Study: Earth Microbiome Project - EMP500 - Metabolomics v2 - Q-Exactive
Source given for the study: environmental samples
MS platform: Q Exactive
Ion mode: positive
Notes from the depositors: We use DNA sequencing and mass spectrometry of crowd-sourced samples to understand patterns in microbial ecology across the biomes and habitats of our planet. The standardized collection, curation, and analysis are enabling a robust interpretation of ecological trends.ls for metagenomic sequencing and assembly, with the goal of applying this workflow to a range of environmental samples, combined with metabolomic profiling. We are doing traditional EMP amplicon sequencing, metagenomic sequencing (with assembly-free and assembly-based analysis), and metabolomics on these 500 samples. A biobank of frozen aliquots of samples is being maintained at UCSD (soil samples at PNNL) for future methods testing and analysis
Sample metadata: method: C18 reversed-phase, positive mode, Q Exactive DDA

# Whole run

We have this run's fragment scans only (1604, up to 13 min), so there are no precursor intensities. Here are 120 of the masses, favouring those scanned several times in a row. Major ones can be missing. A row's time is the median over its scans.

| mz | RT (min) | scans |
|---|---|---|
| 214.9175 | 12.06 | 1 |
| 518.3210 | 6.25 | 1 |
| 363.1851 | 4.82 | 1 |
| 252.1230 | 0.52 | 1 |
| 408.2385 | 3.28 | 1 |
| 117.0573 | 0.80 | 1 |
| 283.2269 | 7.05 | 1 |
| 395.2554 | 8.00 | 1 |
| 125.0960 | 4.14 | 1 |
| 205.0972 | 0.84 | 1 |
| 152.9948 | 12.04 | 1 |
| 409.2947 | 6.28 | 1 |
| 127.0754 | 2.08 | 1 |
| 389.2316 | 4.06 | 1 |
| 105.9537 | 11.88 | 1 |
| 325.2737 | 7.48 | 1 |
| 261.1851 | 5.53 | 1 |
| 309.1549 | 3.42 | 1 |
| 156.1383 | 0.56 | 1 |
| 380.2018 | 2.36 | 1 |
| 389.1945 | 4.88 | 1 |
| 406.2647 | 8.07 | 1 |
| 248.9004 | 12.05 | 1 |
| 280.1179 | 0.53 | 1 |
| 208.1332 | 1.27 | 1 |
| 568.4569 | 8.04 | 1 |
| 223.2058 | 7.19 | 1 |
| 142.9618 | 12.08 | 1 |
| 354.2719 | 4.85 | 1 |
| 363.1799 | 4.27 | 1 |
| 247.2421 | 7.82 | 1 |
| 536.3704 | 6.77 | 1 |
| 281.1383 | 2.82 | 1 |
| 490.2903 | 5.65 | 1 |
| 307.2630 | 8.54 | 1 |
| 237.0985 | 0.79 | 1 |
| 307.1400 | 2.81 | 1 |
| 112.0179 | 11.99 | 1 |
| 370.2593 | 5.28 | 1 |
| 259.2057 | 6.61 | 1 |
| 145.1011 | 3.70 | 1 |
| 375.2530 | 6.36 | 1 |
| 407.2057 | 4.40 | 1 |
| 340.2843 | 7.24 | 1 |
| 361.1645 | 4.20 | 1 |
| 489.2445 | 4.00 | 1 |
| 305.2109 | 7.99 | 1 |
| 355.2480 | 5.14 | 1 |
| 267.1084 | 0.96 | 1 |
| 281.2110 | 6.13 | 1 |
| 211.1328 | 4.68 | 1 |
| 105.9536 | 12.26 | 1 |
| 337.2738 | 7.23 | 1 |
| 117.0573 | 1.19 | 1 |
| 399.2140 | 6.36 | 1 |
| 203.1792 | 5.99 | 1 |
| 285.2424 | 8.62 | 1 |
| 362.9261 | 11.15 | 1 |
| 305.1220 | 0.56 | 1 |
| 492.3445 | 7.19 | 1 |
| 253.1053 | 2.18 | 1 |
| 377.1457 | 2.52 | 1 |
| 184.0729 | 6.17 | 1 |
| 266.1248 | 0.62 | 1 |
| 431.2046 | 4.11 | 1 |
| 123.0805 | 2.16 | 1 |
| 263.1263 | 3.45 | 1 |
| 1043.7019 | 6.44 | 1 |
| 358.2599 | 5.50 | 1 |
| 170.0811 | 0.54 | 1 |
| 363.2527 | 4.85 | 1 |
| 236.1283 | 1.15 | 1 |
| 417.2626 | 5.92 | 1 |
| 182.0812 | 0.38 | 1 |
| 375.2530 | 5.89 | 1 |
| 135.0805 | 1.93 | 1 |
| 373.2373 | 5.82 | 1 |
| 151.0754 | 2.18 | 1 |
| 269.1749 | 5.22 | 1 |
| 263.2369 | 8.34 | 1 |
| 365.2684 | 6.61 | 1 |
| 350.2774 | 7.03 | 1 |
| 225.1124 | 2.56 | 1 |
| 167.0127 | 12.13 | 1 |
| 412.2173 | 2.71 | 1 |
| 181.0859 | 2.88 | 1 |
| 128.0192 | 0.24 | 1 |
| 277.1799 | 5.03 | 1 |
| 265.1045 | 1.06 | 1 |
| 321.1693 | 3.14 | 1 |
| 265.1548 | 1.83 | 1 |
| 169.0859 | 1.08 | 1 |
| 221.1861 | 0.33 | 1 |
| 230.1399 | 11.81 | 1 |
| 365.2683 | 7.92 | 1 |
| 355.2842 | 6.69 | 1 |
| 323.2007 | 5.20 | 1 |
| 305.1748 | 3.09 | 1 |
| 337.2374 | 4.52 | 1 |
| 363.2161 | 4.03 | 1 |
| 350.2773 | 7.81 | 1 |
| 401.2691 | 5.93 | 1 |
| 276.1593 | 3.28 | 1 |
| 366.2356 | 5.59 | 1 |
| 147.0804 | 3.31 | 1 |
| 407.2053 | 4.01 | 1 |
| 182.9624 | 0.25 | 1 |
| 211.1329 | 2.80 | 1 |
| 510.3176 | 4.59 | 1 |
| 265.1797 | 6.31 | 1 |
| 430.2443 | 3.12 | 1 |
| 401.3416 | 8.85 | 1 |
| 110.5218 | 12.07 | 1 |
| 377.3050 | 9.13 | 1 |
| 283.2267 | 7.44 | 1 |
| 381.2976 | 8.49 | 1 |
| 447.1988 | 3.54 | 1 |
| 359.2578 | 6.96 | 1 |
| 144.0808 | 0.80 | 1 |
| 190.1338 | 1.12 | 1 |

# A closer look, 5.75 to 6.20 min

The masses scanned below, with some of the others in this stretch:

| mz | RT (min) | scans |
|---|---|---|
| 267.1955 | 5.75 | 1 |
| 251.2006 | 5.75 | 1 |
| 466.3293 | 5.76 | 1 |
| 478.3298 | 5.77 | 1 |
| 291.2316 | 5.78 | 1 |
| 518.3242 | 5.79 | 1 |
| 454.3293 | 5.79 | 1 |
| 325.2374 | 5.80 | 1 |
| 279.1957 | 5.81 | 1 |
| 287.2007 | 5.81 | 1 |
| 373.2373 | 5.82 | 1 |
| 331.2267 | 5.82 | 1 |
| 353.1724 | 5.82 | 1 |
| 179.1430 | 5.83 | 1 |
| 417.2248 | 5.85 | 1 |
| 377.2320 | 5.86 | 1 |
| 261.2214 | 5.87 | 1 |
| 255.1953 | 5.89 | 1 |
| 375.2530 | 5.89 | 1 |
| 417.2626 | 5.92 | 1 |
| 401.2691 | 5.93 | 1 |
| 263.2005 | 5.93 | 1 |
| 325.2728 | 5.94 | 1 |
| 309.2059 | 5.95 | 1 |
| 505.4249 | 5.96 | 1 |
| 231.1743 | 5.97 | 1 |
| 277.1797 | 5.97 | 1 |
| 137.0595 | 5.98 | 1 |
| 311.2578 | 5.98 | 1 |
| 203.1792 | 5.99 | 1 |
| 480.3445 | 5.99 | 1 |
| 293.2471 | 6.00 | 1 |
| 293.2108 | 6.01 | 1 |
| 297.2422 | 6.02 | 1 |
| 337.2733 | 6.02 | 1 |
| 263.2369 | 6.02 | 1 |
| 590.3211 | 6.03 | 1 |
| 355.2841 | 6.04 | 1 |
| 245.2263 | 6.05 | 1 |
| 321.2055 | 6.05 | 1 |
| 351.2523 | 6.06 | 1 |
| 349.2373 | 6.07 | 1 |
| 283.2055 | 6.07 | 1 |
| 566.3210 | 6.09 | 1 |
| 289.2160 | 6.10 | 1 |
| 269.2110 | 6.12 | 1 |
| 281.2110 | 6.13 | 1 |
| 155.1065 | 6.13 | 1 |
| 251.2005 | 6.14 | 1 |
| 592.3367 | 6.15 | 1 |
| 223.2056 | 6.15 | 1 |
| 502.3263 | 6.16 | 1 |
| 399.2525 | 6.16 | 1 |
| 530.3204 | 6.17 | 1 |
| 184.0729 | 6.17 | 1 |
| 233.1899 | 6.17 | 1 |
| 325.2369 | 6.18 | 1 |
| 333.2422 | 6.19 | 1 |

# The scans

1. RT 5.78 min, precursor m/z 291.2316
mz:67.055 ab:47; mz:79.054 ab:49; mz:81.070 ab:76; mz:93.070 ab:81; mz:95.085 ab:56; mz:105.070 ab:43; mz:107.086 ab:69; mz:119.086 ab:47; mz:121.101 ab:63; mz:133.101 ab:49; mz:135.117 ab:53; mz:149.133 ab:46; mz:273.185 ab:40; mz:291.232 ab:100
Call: The ion is C19H31O2+. (p = 1.00).
Assigned peaks: m/z 291.232 C19H31O2+ precursor; m/z 149.133 C11H17+; m/z 135.117 C10H15+; m/z 119.086 C9H11+; m/z 107.086 C8H11+; m/z 105.070 C8H9+; m/z 95.085 C7H11+; m/z 93.070 C7H9+; m/z 81.070 C6H9+; m/z 79.054 C6H7+; m/z 67.055 C5H7+

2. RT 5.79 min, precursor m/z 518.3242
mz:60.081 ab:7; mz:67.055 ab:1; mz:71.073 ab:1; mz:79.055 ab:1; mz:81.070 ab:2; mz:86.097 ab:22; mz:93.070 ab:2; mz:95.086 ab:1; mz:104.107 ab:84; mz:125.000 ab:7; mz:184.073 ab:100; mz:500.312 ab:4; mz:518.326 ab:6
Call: Level 3: LPC 18:3 | C26H48NO7P | [M+H]+.
Assigned peaks: m/z 518.326 C26H49NO7P+ precursor; m/z 500.312 C26H47NO6P+ loss of H2O; m/z 184.073 C5H15NO4P+; m/z 125.000 C2H6O4P+; m/z 104.107 C5H14NO+; m/z 86.097 C5H12N+; m/z 60.081 C3H10N+

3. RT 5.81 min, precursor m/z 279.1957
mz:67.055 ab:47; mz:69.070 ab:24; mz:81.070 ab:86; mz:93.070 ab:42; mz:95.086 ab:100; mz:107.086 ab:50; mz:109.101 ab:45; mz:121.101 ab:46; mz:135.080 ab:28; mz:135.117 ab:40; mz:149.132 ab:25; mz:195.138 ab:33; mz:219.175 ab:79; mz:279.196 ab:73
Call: The ion is C17H27O3+. (p = 0.98).
Assigned peaks: m/z 279.196 C17H27O3+ precursor; m/z 219.175 C15H23O+ loss of C2H4O2; m/z 195.138 C12H19O2+ loss of C5H8O; m/z 149.132 C11H17+; m/z 135.117 C10H15+; m/z 109.101 C8H13+; m/z 107.086 C8H11+; m/z 95.086 C7H11+; m/z 93.070 C7H9+; m/z 81.070 C6H9+; m/z 69.070 C5H9+; m/z 67.055 C5H7+

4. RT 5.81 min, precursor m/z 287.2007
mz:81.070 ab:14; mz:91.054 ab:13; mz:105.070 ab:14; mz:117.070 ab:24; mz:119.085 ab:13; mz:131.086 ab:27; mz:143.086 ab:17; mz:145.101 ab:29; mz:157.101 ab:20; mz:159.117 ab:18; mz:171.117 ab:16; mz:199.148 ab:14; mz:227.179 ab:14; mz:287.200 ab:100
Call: The ion is C19H27O2+. (p = 0.99).
Assigned peaks: m/z 287.200 C19H27O2+ precursor; m/z 227.179 C17H23+ loss of C2H4O2; m/z 199.148 C15H19+ loss of C4H8O2; m/z 171.117 C13H15+; m/z 159.117 C12H15+; m/z 157.101 C12H13+; m/z 143.086 C11H11+; m/z 119.085 C9H11+; m/z 117.070 C9H9+; m/z 105.070 C8H9+; m/z 91.054 C7H7+; m/z 81.070 C6H9+

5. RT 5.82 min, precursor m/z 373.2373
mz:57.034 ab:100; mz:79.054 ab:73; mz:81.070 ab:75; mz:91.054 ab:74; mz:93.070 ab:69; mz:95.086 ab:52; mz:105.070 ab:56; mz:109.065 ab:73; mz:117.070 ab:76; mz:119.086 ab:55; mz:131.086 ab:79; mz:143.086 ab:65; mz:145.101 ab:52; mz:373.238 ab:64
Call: Likely formula C23H32O4 ([M+H]+, ion C23H33O4+). (p = 0.87).
Candidates for C23H32O4 [M+H]+, with the chance of each: Prorenoate, CC12CCC(=O)C=C1C1CC1C1C2CCC2(C)C1CCC2(O)CCC(=O)O, p=17%; none of these, p=83%
Assigned peaks: m/z 373.238 C23H33O4+ precursor; m/z 143.086 C11H11+; m/z 119.086 C9H11+; m/z 117.070 C9H9+; m/z 109.065 C7H9O+; m/z 105.070 C8H9+; m/z 95.086 C7H11+; m/z 93.070 C7H9+; m/z 91.054 C7H7+; m/z 81.070 C6H9+; m/z 79.054 C6H7+; m/z 57.034 C3H5O+

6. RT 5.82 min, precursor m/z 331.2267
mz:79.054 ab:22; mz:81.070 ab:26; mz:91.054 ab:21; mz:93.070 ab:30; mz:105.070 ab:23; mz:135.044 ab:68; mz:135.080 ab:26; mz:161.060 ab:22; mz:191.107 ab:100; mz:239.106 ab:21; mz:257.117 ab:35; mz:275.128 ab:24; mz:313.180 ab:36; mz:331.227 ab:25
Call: The ion is C21H31O3+. (p = 1.00).
Candidates for C21H30O3 [M+H]+, with the chance of each: Bezisterim, C#CC1(O)CCC2C3C(O)C=C4CC(O)CCC4(C)C3CCC21C, p=18%; hardwickic acid methyl ester, COC(=O)C1=CCCC2C1(C)CCC(C)C2(C)CCc1ccoc1, p=5%; none of these, p=77%
Assigned peaks: m/z 331.227 C21H31O3+ precursor; m/z 191.107 C12H15O2+; m/z 161.060 C10H9O2+; m/z 135.044 C8H7O2+; m/z 105.070 C8H9+; m/z 93.070 C7H9+; m/z 91.054 C7H7+; m/z 81.070 C6H9+; m/z 79.054 C6H7+

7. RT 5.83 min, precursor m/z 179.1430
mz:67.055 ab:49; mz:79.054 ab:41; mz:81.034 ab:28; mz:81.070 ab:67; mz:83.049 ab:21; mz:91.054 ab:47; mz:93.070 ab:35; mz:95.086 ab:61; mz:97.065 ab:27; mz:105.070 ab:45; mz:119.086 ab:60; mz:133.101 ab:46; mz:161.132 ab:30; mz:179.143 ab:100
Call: The ion is C12H19O+. (p = 1.00).
Assigned peaks: m/z 179.143 C12H19O+ precursor; m/z 161.132 C12H17+ loss of H2O; m/z 119.086 C9H11+ loss of C3H8O; m/z 105.070 C8H9+ loss of C4H10O; m/z 97.065 C6H9O+ loss of C6H10; m/z 95.086 C7H11+ loss of C5H8O; m/z 93.070 C7H9+ loss of C5H10O; m/z 91.054 C7H7+ loss of C5H12O; m/z 83.049 C5H7O+ loss of C7H12; m/z 81.070 C6H9+ loss of C6H10O; m/z 81.034 C5H5O+ loss of C7H14; m/z 79.054 C6H7+; m/z 67.055 C5H7+

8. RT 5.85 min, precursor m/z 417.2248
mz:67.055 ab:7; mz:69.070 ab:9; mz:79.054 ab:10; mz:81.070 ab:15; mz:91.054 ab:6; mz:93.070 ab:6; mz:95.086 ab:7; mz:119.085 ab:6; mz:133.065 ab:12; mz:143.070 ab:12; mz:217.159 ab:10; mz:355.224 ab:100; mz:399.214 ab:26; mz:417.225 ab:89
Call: Likely formula C22H34O6 ([M+Na]+, ion C22H34NaO6+). (p = 0.97).
Assigned peaks: m/z 417.225 C22H34NaO6+ precursor; m/z 399.214 C22H32NaO5+ loss of H2O; m/z 355.224 C21H32NaO3+ loss of CH2O3; m/z 217.159 C15H21O+; m/z 143.070 C7H11O3+; m/z 133.065 C9H9O+; m/z 119.085 C9H11+; m/z 95.086 C7H11+; m/z 93.070 C7H9+; m/z 91.054 C7H7+; m/z 81.070 C6H9+; m/z 79.054 C6H7+; m/z 69.070 C5H9+; m/z 67.055 C5H7+

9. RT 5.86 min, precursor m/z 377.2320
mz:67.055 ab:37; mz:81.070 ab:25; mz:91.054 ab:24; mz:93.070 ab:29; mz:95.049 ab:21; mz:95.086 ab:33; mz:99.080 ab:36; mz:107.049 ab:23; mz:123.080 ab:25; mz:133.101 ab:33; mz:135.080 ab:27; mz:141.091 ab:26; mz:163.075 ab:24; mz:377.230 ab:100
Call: The ion is C22H33O5+. (p = 1.00).
Assigned peaks: m/z 377.230 C22H33O5+ precursor; m/z 163.075 C10H11O2+; m/z 141.091 C8H13O2+; m/z 123.080 C8H11O+; m/z 107.049 C7H7O+; m/z 99.080 C6H11O+; m/z 95.086 C7H11+; m/z 95.049 C6H7O+; m/z 93.070 C7H9+; m/z 91.054 C7H7+; m/z 81.070 C6H9+; m/z 67.055 C5H7+

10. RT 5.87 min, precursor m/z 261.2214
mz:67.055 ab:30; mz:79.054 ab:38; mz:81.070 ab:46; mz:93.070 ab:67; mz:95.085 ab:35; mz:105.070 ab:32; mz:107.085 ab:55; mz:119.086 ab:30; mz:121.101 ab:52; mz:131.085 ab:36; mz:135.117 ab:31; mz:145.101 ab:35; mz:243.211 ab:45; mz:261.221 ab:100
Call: The ion is C18H29O+. (p = 1.00).
Assigned peaks: m/z 261.221 C18H29O+ precursor; m/z 243.211 C18H27+ loss of H2O; m/z 135.117 C10H15+; m/z 119.086 C9H11+; m/z 107.085 C8H11+; m/z 105.070 C8H9+; m/z 95.085 C7H11+; m/z 93.070 C7H9+; m/z 81.070 C6H9+; m/z 79.054 C6H7+; m/z 67.055 C5H7+

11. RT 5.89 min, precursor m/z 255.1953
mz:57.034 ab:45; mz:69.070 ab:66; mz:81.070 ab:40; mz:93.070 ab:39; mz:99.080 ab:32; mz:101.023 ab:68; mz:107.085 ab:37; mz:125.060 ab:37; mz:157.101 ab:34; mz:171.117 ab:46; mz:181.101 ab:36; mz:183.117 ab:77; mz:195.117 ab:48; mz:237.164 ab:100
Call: The ion is C15H27O3+. (p = 0.94).
Assigned peaks: m/z 171.117 C13H15+; m/z 157.101 C12H13+; m/z 125.060 C7H9O2+; m/z 107.085 C8H11+; m/z 101.023 C4H5O3+; m/z 99.080 C6H11O+; m/z 93.070 C7H9+; m/z 81.070 C6H9+; m/z 69.070 C5H9+; m/z 57.034 C3H5O+

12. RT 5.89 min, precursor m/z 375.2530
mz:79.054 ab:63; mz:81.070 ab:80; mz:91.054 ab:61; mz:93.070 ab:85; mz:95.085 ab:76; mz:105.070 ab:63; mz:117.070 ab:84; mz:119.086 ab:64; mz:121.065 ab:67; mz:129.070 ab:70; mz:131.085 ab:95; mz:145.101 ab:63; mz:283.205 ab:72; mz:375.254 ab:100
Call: Likely formula C23H34O4 ([M+H]+, ion C23H35O4+). (p = 0.95).
Assigned peaks: m/z 375.254 C23H35O4+ precursor; m/z 283.205 C20H27O+ loss of C3H8O3; m/z 129.070 C10H9+; m/z 121.065 C8H9O+; m/z 119.086 C9H11+; m/z 117.070 C9H9+; m/z 105.070 C8H9+; m/z 95.085 C7H11+; m/z 93.070 C7H9+; m/z 91.054 C7H7+; m/z 81.070 C6H9+; m/z 79.054 C6H7+

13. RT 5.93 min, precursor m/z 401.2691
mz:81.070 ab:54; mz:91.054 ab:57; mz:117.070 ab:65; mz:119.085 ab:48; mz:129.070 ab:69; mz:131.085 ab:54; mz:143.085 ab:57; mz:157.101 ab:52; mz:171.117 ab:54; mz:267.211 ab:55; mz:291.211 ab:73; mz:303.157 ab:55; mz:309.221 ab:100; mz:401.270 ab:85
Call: Tentatively the lipid MG 22:6;O (C25H38O5, [M+H-H2O]+). (p = 0.63).
Assigned peaks: m/z 401.270 C25H37O4+ precursor; m/z 309.221 C22H29O+ loss of C3H8O3; m/z 291.211 C22H27+; m/z 267.211 C20H27+; m/z 171.117 C13H15+; m/z 157.101 C12H13+; m/z 143.085 C11H11+; m/z 129.070 C10H9+; m/z 119.085 C9H11+; m/z 117.070 C9H9+; m/z 91.054 C7H7+; m/z 81.070 C6H9+

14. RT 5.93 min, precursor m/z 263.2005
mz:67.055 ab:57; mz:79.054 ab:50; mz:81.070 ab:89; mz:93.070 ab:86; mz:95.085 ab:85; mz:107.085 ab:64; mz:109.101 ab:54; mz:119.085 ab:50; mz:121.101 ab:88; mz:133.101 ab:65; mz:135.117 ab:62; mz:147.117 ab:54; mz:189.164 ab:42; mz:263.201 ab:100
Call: The ion is C17H27O2+. (p = 1.00).
Assigned peaks: m/z 263.201 C17H27O2+ precursor; m/z 189.164 C14H21+ loss of C3H6O2; m/z 147.117 C11H15+; m/z 135.117 C10H15+; m/z 119.085 C9H11+; m/z 109.101 C8H13+; m/z 107.085 C8H11+; m/z 95.085 C7H11+; m/z 93.070 C7H9+; m/z 81.070 C6H9+; m/z 79.054 C6H7+; m/z 67.055 C5H7+

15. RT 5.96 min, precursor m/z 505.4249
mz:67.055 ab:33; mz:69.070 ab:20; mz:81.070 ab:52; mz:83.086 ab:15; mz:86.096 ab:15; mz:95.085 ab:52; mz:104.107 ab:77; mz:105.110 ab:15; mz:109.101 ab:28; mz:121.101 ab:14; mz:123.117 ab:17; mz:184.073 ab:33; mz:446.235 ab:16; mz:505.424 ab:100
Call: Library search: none. No confident formula. By mass alone: 123.117 C9H15+, 109.101 C8H13+, 104.107 C5H14NO+, 95.085 C7H11+, 86.096 C5H12N+, 83.086 C6H11+, 81.070 C6H9+, 69.070 C5H9+, 67.055 C5H7+. Possible markers: 104.107 (choline).

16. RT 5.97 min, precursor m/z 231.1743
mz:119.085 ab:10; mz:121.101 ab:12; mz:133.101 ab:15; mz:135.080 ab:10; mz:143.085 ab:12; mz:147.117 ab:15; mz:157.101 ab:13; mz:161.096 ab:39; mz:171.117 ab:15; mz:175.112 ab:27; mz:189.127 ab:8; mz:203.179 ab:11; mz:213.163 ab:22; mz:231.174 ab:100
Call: The ion is C16H23O+. (p = 1.00).
Assigned peaks: m/z 231.174 C16H23O+ precursor; m/z 213.163 C16H21+ loss of H2O; m/z 203.179 C15H23+ loss of CO; m/z 189.127 C13H17O+ loss of C3H6; m/z 175.112 C12H15O+ loss of C4H8; m/z 171.117 C13H15+ loss of C3H8O; m/z 161.096 C11H13O+ loss of C5H10; m/z 157.101 C12H13+ loss of C4H10O; m/z 147.117 C11H15+ loss of C5H8O; m/z 143.085 C11H11+ loss of C5H12O; m/z 119.085 C9H11+

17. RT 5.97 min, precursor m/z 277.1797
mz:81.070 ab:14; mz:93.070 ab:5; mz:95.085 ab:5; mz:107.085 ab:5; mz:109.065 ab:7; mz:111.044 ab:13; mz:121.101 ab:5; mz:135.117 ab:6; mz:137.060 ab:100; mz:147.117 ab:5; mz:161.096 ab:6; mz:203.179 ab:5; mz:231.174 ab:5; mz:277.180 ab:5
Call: The ion is C17H25O3+. (p = 1.00).
Assigned peaks: m/z 277.180 C17H25O3+ precursor; m/z 231.174 C16H23O+ loss of CH2O2; m/z 203.179 C15H23+ loss of C2H2O3; m/z 161.096 C11H13O+; m/z 147.117 C11H15+; m/z 137.060 C8H9O2+; m/z 135.117 C10H15+; m/z 111.044 C6H7O2+; m/z 109.065 C7H9O+; m/z 107.085 C8H11+; m/z 95.085 C7H11+; m/z 93.070 C7H9+; m/z 81.070 C6H9+

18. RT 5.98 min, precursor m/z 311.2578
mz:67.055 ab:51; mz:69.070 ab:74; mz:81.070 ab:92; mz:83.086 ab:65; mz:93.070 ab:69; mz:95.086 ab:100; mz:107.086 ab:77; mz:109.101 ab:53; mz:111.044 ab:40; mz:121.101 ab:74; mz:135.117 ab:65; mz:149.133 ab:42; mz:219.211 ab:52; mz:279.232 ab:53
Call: The ion is C19H35O3+. (p = 1.00).
Assigned peaks: m/z 279.232 C18H31O2+ loss of CH4O; m/z 219.211 C16H27+ loss of C3H8O3; m/z 149.133 C11H17+; m/z 135.117 C10H15+; m/z 111.044 C6H7O2+; m/z 109.101 C8H13+; m/z 107.086 C8H11+; m/z 95.086 C7H11+; m/z 93.070 C7H9+; m/z 83.086 C6H11+; m/z 81.070 C6H9+; m/z 69.070 C5H9+; m/z 67.055 C5H7+

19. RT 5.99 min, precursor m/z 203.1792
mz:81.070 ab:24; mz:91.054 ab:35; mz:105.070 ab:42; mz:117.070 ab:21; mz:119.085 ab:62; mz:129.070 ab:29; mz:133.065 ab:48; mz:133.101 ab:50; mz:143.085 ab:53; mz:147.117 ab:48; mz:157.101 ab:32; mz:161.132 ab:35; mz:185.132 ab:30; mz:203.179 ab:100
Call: The ion is C15H23+. (p = 1.00).
Assigned peaks: m/z 203.179 C15H23+ precursor; m/z 161.132 C12H17+ loss of C3H6; m/z 147.117 C11H15+ loss of C4H8; m/z 119.085 C9H11+ loss of C6H12; m/z 117.070 C9H9+ loss of C6H14; m/z 105.070 C8H9+ loss of C7H14; m/z 91.054 C7H7+; m/z 81.070 C6H9+

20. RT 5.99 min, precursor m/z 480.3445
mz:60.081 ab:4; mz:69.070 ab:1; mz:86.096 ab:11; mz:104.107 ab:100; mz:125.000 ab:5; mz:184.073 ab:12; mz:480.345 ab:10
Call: The ion is C24H51NO6P+. (p = 1.00).
Assigned peaks: m/z 480.345 C24H51NO6P+ precursor; m/z 184.073 C5H15NO4P+; m/z 125.000 C2H6O4P+; m/z 104.107 C5H14NO+; m/z 86.096 C5H12N+; m/z 60.081 C3H10N+

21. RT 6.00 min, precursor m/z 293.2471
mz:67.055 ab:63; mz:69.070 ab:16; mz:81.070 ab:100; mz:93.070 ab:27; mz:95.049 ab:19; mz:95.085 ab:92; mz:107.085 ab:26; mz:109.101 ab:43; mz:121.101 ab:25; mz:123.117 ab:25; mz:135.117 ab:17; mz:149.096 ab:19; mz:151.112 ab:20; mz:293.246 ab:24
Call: The ion is C19H33O2+. (p = 1.00).
Assigned peaks: m/z 293.246 C19H33O2+ precursor; m/z 151.112 C10H15O+; m/z 149.096 C10H13O+; m/z 135.117 C10H15+; m/z 123.117 C9H15+; m/z 109.101 C8H13+; m/z 107.085 C8H11+; m/z 95.085 C7H11+; m/z 95.049 C6H7O+; m/z 93.070 C7H9+; m/z 81.070 C6H9+; m/z 69.070 C5H9+; m/z 67.055 C5H7+

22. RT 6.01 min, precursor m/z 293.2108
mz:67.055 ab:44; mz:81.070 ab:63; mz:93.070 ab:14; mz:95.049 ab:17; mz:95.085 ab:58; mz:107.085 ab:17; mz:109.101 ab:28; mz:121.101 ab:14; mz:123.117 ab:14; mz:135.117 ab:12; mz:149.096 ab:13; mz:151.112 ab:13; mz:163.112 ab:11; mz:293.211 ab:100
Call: The ion is C18H29O3+. Possibly formed in the source. (p = 1.00).
Assigned peaks: m/z 293.211 C18H29O3+ precursor; m/z 163.112 C11H15O+; m/z 151.112 C10H15O+; m/z 149.096 C10H13O+; m/z 135.117 C10H15+; m/z 123.117 C9H15+; m/z 109.101 C8H13+; m/z 107.085 C8H11+; m/z 95.085 C7H11+; m/z 95.049 C6H7O+; m/z 93.070 C7H9+; m/z 81.070 C6H9+; m/z 67.055 C5H7+

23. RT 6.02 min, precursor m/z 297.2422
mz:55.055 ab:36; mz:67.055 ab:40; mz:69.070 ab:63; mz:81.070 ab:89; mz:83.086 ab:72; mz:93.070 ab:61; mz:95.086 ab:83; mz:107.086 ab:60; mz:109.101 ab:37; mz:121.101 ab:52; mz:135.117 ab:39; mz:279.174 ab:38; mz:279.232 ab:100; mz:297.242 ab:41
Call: The ion is C18H33O3+. (p = 1.00).
Assigned peaks: m/z 297.242 C18H33O3+ precursor; m/z 279.232 C18H31O2+ loss of H2O; m/z 135.117 C10H15+; m/z 109.101 C8H13+; m/z 107.086 C8H11+; m/z 95.086 C7H11+; m/z 93.070 C7H9+; m/z 83.086 C6H11+; m/z 81.070 C6H9+; m/z 69.070 C5H9+; m/z 67.055 C5H7+; m/z 55.055 C4H7+

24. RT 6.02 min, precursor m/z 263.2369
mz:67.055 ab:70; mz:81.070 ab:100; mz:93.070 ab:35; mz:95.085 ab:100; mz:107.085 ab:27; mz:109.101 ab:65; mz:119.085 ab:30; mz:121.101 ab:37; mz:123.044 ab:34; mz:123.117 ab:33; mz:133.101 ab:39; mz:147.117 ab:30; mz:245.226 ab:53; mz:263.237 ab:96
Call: The ion is C18H31O+. (p = 1.00).
Assigned peaks: m/z 263.237 C18H31O+ precursor; m/z 245.226 C18H29+ loss of H2O; m/z 147.117 C11H15+; m/z 123.117 C9H15+; m/z 119.085 C9H11+; m/z 109.101 C8H13+; m/z 107.085 C8H11+; m/z 95.085 C7H11+; m/z 93.070 C7H9+; m/z 81.070 C6H9+; m/z 67.055 C5H7+

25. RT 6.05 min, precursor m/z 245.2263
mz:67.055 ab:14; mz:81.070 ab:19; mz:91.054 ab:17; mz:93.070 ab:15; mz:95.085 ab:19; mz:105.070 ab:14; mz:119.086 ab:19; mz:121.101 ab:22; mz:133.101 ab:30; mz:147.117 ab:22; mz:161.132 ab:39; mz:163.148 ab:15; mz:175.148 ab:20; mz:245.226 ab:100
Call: The ion is C18H29+. (p = 1.00).
Assigned peaks: m/z 245.226 C18H29+ precursor; m/z 175.148 C13H19+ loss of C5H10; m/z 163.148 C12H19+ loss of C6H10; m/z 161.132 C12H17+ loss of C6H12; m/z 147.117 C11H15+ loss of C7H14; m/z 119.086 C9H11+; m/z 105.070 C8H9+; m/z 95.085 C7H11+; m/z 93.070 C7H9+; m/z 91.054 C7H7+; m/z 81.070 C6H9+; m/z 67.055 C5H7+

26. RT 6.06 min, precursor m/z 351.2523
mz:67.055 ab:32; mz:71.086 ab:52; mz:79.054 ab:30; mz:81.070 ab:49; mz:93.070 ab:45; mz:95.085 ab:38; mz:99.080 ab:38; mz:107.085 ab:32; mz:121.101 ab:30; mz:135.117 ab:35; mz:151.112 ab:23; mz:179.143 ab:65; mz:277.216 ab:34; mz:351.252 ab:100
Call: The ion is C21H35O4+. (p = 1.00).
Assigned peaks: m/z 351.252 C21H35O4+ precursor; m/z 277.216 C18H29O2+ loss of C3H6O2; m/z 179.143 C12H19O+; m/z 151.112 C10H15O+; m/z 135.117 C10H15+; m/z 107.085 C8H11+; m/z 99.080 C6H11O+; m/z 95.085 C7H11+; m/z 93.070 C7H9+; m/z 81.070 C6H9+; m/z 79.054 C6H7+; m/z 71.086 C5H11+; m/z 67.055 C5H7+

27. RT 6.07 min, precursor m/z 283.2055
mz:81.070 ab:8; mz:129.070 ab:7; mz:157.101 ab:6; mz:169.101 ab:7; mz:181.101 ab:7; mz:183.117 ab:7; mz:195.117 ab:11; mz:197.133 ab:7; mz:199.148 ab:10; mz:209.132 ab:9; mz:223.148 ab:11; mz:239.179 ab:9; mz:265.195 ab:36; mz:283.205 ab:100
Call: The ion is C20H27O+. (p = 1.00).
Assigned peaks: m/z 283.205 C20H27O+ precursor; m/z 265.195 C20H25+ loss of H2O; m/z 239.179 C18H23+ loss of C2H4O; m/z 223.148 C17H19+ loss of C3H8O; m/z 209.132 C16H17+ loss of C4H10O; m/z 199.148 C15H19+ loss of C5H8O; m/z 197.133 C15H17+ loss of C5H10O; m/z 195.117 C15H15+ loss of C5H12O; m/z 183.117 C14H15+; m/z 181.101 C14H13+; m/z 169.101 C13H13+; m/z 157.101 C12H13+; m/z 129.070 C10H9+; m/z 81.070 C6H9+

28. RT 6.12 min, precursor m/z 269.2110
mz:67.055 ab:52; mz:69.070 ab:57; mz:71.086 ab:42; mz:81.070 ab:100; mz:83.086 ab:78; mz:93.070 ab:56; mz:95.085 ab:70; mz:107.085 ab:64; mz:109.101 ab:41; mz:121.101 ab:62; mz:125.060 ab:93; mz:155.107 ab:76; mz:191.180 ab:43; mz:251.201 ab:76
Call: Level 3: related to FA 16:1, with +O -H2 (+13.9793 Da). Formula C16H28O3, [M+H]+. The scaffold is a hypothesis.
Assigned peaks: m/z 251.201 C16H27O2+ loss of H2O; m/z 155.107 C9H15O2+; m/z 125.060 C7H9O2+; m/z 109.101 C8H13+; m/z 107.085 C8H11+; m/z 95.085 C7H11+; m/z 93.070 C7H9+; m/z 83.086 C6H11+; m/z 81.070 C6H9+; m/z 71.086 C5H11+; m/z 69.070 C5H9+; m/z 67.055 C5H7+

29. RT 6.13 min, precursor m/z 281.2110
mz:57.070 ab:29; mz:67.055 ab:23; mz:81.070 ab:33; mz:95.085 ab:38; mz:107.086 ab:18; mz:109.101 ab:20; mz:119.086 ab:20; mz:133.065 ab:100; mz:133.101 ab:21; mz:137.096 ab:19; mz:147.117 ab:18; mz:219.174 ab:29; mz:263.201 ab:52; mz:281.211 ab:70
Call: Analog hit: Nephrosteranic acid | CCCCCCCCCCCC1OC(=O)C(C)C1C(=O)O | [M+H]+ | delta -18.0106 | -H2O. Ion formula C17H29O3+. The formula is firmer than the structure.
Assigned peaks: m/z 281.211 C17H29O3+ precursor; m/z 263.201 C17H27O2+ loss of H2O; m/z 147.117 C11H15+; m/z 137.096 C9H13O+; m/z 133.065 C9H9O+; m/z 119.086 C9H11+; m/z 109.101 C8H13+; m/z 107.086 C8H11+; m/z 95.085 C7H11+; m/z 81.070 C6H9+; m/z 67.055 C5H7+; m/z 57.070 C4H9+

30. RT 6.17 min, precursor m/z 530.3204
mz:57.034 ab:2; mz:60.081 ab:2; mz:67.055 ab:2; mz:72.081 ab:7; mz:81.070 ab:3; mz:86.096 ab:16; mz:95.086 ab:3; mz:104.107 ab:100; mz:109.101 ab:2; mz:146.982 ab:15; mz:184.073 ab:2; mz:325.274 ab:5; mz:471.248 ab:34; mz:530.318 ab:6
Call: Tentatively the lipid LPC 17:1 (C25H50NO7P, [M+Na]+). (p = 0.65).
Assigned peaks: m/z 530.318 C25H50NNaO7P+ precursor; m/z 471.248 C22H41NaO7P+ loss of C3H9N; m/z 325.274 C20H37O3+; m/z 146.982 C2H5NaO4P+; m/z 104.107 C5H14NO+; m/z 86.096 C5H12N+; m/z 72.081 C4H10N+

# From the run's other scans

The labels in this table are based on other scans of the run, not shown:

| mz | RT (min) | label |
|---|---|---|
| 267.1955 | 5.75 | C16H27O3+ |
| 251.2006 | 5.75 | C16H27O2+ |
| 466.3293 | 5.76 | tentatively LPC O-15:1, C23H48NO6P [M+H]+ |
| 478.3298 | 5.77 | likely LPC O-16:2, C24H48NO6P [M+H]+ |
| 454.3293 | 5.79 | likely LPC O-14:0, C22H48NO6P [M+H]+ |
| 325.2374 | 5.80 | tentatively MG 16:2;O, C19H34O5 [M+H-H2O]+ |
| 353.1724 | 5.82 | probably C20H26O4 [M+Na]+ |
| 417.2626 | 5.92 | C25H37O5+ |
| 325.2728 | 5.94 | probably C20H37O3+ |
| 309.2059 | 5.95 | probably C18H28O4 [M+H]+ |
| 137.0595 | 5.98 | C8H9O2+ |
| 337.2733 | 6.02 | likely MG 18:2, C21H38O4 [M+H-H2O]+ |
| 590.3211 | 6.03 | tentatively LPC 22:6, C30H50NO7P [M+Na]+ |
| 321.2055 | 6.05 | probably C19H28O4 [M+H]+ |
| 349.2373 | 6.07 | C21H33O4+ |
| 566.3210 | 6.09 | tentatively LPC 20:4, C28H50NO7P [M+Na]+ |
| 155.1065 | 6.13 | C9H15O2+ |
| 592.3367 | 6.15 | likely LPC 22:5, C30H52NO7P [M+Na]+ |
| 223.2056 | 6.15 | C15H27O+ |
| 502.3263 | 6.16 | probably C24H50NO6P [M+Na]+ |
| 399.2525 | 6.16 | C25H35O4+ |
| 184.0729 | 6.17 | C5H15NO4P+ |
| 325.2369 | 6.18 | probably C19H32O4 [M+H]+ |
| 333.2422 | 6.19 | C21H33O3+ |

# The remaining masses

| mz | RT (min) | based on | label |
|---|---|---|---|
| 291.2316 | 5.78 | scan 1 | C19H31O2+ |
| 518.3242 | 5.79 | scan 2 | LPC 18:3, C26H48NO7P [M+H]+ |
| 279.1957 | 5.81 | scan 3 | C17H27O3+ |
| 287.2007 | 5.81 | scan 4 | C19H27O2+ |
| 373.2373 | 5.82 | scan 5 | probably C23H32O4 [M+H]+ |
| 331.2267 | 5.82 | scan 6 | C21H31O3+ |
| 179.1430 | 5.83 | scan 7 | C12H19O+ |
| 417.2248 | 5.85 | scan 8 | probably C22H34O6 [M+Na]+ |
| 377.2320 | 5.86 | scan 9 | C22H33O5+ |
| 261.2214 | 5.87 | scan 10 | C18H29O+ |
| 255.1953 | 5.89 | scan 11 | C15H27O3+ |
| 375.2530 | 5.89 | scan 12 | probably C23H34O4 [M+H]+ |
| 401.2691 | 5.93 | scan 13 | tentatively MG 22:6;O, C25H38O5 [M+H-H2O]+ |
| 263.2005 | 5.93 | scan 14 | C17H27O2+ |
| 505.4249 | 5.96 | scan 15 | no label |
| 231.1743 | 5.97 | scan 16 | C16H23O+ |
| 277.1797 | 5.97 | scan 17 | C17H25O3+ |
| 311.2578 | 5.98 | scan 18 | C19H35O3+ |
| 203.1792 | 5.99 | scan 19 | C15H23+ |
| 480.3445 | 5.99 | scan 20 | C24H51NO6P+ |
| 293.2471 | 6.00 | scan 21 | C19H33O2+ |
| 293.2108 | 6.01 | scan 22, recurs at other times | C18H29O3+ (perhaps background, or a peak's tail) |
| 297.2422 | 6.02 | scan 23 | C18H33O3+ |
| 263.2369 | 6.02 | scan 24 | C18H31O+ |
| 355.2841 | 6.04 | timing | probably [M+H]+ of the molecule that gives 337.2733 (likely MG 18:2) |
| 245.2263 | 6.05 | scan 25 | C18H29+ |
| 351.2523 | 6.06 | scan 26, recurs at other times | C21H35O4+ (perhaps background, or a peak's tail) |
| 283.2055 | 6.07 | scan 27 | C20H27O+ |
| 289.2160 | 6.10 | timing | probably [M+H-2H2O]+ of the molecule that gives 325.2369 (C19H32O4) |
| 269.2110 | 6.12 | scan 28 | probably C16H28O3 [M+H]+ |
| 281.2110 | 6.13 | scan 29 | C17H29O3+ |
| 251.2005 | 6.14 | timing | probably [M+H-H2O]+ of the molecule that gives 269.2110 (C16H28O3) |
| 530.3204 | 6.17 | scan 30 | tentatively LPC 17:1, C25H50NO7P [M+Na]+, often an added standard |
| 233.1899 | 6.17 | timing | probably [M+H-2H2O]+ of the molecule that gives 269.2110 (C16H28O3) |

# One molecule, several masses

- At 6.02 min, 2 masses probably come from one molecule, likely MG 18:2 (C21H38O4): 337.2733 [M+H-H2O]+ and 355.2841 [M+H]+.
- At 6.12 min, 3 masses probably come from one molecule, C16H28O3: 269.2110 [M+H]+, 251.2005 [M+H-H2O]+ and 233.1899 [M+H-2H2O]+.
- At 6.18 min, 2 masses probably come from one molecule, C19H32O4: 325.2369 [M+H]+ and 289.2160 [M+H-2H2O]+.